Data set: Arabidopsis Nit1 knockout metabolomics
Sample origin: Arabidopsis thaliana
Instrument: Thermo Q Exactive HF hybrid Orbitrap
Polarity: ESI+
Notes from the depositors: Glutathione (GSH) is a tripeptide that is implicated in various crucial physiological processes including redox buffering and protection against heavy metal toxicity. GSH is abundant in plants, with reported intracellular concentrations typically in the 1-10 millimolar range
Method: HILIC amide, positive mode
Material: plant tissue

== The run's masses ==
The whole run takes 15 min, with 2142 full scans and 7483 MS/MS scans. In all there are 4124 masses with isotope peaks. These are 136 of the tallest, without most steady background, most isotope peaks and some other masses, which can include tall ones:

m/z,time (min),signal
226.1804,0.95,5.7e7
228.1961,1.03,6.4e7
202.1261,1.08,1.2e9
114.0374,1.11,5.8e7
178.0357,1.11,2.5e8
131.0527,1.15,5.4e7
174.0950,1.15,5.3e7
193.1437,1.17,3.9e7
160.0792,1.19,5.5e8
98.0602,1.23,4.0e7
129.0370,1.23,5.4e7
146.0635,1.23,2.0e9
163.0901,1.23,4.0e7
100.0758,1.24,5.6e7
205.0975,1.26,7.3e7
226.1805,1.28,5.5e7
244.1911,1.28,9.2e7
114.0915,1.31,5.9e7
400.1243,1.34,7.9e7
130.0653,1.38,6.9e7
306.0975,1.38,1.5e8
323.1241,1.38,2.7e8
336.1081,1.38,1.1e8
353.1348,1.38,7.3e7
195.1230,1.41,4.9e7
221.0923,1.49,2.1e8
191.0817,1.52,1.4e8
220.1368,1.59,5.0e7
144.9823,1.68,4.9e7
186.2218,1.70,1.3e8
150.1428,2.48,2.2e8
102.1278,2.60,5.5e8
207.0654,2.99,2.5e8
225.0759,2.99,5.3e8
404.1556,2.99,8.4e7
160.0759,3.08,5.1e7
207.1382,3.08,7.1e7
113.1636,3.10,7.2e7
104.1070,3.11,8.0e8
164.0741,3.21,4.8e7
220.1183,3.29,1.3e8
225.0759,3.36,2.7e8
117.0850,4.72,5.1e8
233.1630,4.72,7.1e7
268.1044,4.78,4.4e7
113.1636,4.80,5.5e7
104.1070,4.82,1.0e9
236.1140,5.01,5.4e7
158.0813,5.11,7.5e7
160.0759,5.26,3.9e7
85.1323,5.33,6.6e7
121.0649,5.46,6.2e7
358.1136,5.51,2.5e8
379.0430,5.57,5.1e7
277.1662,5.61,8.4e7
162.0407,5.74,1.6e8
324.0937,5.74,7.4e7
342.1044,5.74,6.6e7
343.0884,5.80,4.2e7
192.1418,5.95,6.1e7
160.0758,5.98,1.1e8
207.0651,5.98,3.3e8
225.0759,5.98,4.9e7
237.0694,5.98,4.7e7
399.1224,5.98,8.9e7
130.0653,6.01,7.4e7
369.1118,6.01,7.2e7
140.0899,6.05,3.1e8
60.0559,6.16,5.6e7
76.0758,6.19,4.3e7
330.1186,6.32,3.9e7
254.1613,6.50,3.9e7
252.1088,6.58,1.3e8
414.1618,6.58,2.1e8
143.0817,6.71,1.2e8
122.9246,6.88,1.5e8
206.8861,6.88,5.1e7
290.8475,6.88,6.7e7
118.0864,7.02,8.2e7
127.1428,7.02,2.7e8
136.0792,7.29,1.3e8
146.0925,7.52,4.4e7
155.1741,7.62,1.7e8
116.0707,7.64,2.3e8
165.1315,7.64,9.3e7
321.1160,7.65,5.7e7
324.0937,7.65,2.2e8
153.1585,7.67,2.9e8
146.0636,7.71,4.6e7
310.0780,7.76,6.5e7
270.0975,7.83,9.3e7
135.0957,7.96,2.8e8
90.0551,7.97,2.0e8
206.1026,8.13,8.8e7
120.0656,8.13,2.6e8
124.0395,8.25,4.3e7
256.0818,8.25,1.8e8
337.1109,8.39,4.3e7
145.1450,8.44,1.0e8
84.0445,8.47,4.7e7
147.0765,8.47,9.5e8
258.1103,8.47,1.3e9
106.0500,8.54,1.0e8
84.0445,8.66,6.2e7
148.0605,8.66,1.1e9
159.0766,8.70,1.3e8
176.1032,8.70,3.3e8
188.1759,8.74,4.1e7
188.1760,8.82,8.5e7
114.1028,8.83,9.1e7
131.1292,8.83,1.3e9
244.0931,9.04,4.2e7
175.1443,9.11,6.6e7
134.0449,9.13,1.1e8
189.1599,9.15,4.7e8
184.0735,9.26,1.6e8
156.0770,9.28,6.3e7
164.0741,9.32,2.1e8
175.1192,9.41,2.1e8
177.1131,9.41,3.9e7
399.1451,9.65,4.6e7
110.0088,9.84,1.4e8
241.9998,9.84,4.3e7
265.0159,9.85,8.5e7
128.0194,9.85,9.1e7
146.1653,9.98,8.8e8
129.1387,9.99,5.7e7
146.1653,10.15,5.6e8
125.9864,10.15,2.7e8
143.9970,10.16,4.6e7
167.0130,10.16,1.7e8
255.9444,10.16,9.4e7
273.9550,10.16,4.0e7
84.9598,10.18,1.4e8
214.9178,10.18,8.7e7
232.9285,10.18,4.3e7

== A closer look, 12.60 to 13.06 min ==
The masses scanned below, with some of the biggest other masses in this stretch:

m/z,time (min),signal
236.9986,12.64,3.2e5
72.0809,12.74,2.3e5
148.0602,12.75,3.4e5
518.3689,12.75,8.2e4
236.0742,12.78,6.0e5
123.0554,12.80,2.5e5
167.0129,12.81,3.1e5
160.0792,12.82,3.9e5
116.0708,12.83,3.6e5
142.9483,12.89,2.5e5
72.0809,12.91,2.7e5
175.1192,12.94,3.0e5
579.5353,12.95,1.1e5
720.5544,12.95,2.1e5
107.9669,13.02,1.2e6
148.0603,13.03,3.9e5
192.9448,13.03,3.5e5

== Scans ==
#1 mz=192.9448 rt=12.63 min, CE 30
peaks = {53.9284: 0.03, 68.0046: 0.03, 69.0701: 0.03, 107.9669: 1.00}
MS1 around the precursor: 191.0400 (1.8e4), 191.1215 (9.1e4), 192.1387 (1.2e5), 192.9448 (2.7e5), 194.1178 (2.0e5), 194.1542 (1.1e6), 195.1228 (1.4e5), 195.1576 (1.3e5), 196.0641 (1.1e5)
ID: Likely inorganic or metal-containing ion.

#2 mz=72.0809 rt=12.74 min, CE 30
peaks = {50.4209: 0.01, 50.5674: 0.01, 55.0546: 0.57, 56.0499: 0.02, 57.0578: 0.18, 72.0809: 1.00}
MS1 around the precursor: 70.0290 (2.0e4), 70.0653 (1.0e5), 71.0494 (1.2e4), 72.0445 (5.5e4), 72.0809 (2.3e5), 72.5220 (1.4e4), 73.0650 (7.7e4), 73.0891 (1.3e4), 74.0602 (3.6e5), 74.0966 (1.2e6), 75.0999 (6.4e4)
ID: Ion formula C4H10N+; adduct and structure open. May be an in-source fragment.
Peak assignments: 55.0546: C4H7+ loss of NH3; 72.0809: C4H10N+ (precursor)

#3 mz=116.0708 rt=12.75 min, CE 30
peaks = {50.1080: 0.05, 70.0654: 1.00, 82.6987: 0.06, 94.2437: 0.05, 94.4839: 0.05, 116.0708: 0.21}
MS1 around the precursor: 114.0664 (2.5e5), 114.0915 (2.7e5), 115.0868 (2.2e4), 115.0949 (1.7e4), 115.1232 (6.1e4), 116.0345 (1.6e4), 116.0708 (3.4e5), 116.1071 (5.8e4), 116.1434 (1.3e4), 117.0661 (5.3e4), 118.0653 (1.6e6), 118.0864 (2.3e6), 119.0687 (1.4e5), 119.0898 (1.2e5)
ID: Ion C5H10NO2+, likely [M+H]+ of C5H9NO2; structure open. This scan alone may not settle the call.
Peak assignments: 70.0654: C4H8N+ loss of CH2O2; 116.0708: C5H10NO2+ (precursor)
Structure candidates for C5H9NO2 [M+H]+, most likely first: Proline, O=C(O)C1CCCN1, p=32%; something else, p=68%

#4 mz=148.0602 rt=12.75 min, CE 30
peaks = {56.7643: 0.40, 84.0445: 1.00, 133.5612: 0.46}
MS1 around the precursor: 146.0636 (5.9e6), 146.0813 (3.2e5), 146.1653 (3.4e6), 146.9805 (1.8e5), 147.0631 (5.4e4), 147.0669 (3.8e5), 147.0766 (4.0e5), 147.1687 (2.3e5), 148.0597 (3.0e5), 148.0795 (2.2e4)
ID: Ion C5H10NO4+, likely [M+H]+ of C5H9NO4; structure open. This scan alone may not settle the call.
Peak assignments: 84.0445: C4H6NO+ loss of CH2O2 + H2O
Structure candidates for C5H9NO4 [M+H]+, most likely first: glutamic acid, NC(CCC(=O)O)C(=O)O, p=37%; something else, p=63%

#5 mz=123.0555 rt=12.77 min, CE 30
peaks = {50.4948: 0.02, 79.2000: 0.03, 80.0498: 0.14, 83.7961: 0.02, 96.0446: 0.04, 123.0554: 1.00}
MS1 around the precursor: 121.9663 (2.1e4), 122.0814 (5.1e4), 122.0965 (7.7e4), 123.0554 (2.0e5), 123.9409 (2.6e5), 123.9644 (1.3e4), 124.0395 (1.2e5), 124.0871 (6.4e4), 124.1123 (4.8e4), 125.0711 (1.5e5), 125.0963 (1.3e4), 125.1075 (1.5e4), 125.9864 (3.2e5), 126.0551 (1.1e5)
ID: C6H6N2O, seen as [M+H]+; assigned to Nicotinamide, NC(=O)c1cccnc1. Class: Pyridines and derivatives.
Peak assignments: 80.0498: C5H6N+ loss of HNCO; 96.0446: C5H6NO+ loss of HCN; 123.0554: C6H7N2O+ (precursor)
Structure candidates for C6H6N2O [M+H]+, most likely first: Nicotinamide, NC(=O)c1cccnc1, p=93%; Isonicotinamide, NC(=O)c1ccncc1, p=4%; something else, p=3%

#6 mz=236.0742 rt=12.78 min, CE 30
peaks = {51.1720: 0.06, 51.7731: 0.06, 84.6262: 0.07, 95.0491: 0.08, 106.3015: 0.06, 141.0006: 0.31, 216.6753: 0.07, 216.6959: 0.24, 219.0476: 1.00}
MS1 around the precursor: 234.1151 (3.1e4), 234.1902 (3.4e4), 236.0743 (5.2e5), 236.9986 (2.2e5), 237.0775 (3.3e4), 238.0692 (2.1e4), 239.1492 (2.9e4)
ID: C12H10O2S, seen as [M+NH4]+; assigned to Diphenylsulfone, O=S(=O)(c1ccccc1)c1ccccc1. Class: Benzene and substituted derivatives.
Peak assignments: 95.0491: C6H7O+; 141.0006: C6H5O2S+ (piece *S(=O)(=O)c1ccccc1); 219.0476: C12H11O2S+ loss of NH3
Structure candidates for C12H10O2S [M+NH4]+, most likely first: Diphenylsulfone, O=S(=O)(c1ccccc1)c1ccccc1, p=95%; something else, p=5%

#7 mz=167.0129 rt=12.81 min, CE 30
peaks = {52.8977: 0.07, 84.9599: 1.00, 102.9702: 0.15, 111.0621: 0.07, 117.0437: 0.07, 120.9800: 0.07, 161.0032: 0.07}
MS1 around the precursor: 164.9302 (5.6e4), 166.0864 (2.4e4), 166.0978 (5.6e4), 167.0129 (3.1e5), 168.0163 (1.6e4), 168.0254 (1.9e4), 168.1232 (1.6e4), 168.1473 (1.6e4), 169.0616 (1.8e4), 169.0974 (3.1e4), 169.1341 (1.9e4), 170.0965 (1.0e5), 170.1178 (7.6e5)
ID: Likely inorganic or metal-containing ion.

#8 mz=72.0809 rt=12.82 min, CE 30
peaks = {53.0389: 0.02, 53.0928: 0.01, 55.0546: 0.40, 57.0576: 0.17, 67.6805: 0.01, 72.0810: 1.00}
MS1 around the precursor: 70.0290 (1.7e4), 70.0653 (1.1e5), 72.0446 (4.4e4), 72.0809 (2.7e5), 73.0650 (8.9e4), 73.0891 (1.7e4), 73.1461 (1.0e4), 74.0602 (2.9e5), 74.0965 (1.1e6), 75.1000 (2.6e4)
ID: Ion formula C4H10N+; adduct and structure open. May be an in-source fragment.
Peak assignments: 55.0546: C4H7+ loss of NH3; 72.0810: C4H10N+ (precursor)

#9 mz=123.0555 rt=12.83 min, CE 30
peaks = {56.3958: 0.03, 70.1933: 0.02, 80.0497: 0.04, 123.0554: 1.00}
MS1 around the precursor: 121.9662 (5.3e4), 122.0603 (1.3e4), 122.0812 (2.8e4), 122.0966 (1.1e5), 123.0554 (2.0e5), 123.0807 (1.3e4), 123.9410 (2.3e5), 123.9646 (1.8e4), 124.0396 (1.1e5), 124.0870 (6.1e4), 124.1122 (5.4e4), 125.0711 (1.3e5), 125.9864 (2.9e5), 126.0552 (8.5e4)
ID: Ion formula C6H7N2O+; adduct and structure open. This scan alone may not settle the call.

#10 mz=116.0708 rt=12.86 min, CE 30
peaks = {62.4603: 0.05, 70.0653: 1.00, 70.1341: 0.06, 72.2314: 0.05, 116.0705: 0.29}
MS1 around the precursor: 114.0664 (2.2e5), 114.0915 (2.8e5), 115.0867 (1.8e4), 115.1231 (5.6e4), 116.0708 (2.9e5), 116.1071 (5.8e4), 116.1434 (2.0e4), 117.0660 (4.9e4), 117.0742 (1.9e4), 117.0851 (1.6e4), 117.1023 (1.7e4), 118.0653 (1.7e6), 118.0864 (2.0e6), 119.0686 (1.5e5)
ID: Ion C5H10NO2+, likely [M+H]+ of C5H9NO2; structure open. This scan alone may not settle the call.
Peak assignments: 70.0653: C4H8N+ loss of CH2O2; 116.0705: C5H10NO2+ (precursor)
Structure candidates for C5H9NO2 [M+H]+, most likely first: Proline, O=C(O)C1CCCN1, p=32%; something else, p=68%

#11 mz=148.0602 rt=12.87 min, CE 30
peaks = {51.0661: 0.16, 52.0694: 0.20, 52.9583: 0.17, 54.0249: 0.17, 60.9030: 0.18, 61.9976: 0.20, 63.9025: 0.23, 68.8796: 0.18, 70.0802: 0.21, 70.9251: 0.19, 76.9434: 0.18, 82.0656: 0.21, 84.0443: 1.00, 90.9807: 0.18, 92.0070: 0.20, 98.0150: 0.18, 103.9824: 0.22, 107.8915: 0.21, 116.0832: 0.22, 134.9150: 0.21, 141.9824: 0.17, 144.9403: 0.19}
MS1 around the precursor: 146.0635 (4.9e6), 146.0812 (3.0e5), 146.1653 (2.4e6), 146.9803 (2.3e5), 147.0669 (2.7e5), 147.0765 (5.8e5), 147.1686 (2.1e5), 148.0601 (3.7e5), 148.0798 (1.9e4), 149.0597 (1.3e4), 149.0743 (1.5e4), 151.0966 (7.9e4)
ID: Tentative composition C5H10NO4+. This scan alone may not settle the call. Some main peaks are unassigned, so the spectrum may be mixed.

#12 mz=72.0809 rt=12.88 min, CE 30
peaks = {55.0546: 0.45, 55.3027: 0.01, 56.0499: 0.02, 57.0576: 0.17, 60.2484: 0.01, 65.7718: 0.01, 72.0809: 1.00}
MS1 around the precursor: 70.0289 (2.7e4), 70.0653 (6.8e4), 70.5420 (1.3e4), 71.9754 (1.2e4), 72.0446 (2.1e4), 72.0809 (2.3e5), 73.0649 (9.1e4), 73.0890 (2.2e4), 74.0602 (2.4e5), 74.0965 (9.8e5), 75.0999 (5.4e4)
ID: Tentative composition C4H10N+. May be an in-source fragment.
Peak assignments: 55.0546: C4H7+ loss of NH3; 56.0499: C3H6N+ loss of CH4; 72.0809: C4H10N+ (precursor)

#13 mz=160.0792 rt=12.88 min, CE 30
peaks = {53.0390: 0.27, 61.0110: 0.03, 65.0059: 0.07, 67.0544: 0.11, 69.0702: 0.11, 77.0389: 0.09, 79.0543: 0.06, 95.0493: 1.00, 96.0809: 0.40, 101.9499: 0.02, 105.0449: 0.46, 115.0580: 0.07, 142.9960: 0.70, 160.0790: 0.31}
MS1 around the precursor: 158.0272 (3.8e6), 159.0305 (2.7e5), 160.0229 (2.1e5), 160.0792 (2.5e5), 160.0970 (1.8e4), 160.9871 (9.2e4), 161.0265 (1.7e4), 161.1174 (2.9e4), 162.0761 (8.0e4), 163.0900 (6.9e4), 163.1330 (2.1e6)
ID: [M+H]+ of C7H13NOS; best candidate, uncertain: 6-methylsulfinylhexanenitrile, C[S+]([O-])CCCCCC#N.
Peak assignments: 53.0390: C4H5+; 65.0059: CH5OS+ loss of C6H9N; 67.0544: C5H7+ loss of C2H7NOS; 69.0702: C5H9+ loss of C2H5NOS; 77.0389: C6H5+; 79.0543: C6H7+; 95.0493: C6H7O+; 96.0809: C6H10N+ loss of CH4OS; 115.0580: C6H11S+ loss of CH3NO; 160.0790: C7H14NOS+ (precursor)
Structure candidates for C7H13NOS [M+H]+, most likely first: 6-methylsulfinylhexanenitrile, C[S+]([O-])CCCCCC#N, p=52%; 6-(methylthio)hexanenitrile oxide, CSCCCCCC#[N+][O-], p=7%; something else, p=41%

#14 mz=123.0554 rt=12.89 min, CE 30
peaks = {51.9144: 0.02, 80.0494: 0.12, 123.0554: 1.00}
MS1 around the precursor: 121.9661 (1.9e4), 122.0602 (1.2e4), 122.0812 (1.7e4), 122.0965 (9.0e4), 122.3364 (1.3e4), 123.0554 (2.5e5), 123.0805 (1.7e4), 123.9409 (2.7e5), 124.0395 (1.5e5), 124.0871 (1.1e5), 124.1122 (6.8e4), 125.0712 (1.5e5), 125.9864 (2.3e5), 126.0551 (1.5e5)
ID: [M+H]+ of C6H6N2O; best candidate, uncertain: Nicotinamide, NC(=O)c1cccnc1. This scan alone may not settle the call.
Peak assignments: 80.0494: C5H6N+ loss of HNCO; 123.0554: C6H7N2O+ (precursor)
Structure candidates for C6H6N2O [M+H]+, most likely first: Nicotinamide, NC(=O)c1cccnc1, p=56%; Isonicotinamide, NC(=O)c1ccncc1, p=17%; something else, p=27%

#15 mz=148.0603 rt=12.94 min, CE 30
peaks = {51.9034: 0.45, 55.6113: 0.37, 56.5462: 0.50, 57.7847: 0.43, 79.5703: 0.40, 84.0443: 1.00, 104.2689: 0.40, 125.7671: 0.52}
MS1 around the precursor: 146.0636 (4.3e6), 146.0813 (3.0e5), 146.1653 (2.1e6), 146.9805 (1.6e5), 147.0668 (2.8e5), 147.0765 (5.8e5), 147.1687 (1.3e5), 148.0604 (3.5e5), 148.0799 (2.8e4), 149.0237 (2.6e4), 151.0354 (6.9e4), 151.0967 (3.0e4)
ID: Ion formula C5H10NO4+; adduct and structure open. This scan alone may not settle the call. Some main peaks are unassigned, so the spectrum may be mixed.

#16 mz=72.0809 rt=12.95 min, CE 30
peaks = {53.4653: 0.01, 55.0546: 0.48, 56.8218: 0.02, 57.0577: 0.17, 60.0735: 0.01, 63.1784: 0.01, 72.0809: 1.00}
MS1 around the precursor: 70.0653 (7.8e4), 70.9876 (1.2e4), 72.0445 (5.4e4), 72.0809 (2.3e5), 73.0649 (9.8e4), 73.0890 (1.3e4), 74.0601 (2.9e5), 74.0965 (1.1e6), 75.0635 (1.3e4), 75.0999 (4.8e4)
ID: Ion formula C4H10N+; adduct and structure open. May be an in-source fragment.
Peak assignments: 55.0546: C4H7+ loss of NH3; 72.0809: C4H10N+ (precursor)

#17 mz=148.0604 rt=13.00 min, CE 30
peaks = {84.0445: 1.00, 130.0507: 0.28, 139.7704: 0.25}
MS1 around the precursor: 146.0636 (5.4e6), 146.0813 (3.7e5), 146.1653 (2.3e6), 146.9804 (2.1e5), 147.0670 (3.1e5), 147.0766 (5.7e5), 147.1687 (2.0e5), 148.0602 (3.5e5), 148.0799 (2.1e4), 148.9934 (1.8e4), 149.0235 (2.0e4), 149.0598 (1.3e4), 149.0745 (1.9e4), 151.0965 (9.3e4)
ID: [M+H]+ of C5H9NO4, probably glutamic acid, NC(CCC(=O)O)C(=O)O. Class: Carboxylic acids and derivatives. This scan alone may not settle the call.
Peak assignments: 84.0445: C4H6NO+ loss of CH2O2 + H2O; 130.0507: C5H8NO3+ loss of H2O
Structure candidates for C5H9NO4 [M+H]+, most likely first: glutamic acid, NC(CCC(=O)O)C(=O)O, p=87%; something else, p=13%

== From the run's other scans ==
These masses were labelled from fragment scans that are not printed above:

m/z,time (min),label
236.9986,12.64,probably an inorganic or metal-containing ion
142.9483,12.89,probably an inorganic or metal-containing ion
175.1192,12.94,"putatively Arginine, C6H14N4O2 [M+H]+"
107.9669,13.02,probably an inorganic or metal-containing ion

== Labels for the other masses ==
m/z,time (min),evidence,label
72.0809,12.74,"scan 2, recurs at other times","C4H10N+ (perhaps background, or a peak's tail)"
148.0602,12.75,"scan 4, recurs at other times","probably C5H9NO4 [M+H]+ (perhaps background, or a peak's tail)"
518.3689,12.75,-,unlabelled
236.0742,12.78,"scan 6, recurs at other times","Diphenylsulfone, C12H10O2S [M+NH4]+, usually a lab contaminant (perhaps background, or a peak's tail)"
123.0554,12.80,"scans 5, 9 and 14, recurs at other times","Nicotinamide, C6H6N2O [M+H]+ (perhaps background, or a peak's tail)"
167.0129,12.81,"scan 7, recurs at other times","probably an inorganic or metal-containing ion (perhaps background, or a peak's tail)"
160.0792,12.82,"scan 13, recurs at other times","tentatively 6-methylsulfinylhexanenitrile, C7H13NOS [M+H]+ (perhaps background, or a peak's tail)"
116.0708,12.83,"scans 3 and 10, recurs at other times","probably C5H9NO2 [M+H]+ (perhaps background, or a peak's tail)"
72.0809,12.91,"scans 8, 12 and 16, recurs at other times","C4H10N+ (perhaps background, or a peak's tail)"
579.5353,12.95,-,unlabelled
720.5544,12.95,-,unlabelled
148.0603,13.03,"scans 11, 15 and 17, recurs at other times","likely glutamic acid, C5H9NO4 [M+H]+ (perhaps background, or a peak's tail)"
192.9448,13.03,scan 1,probably an inorganic or metal-containing ion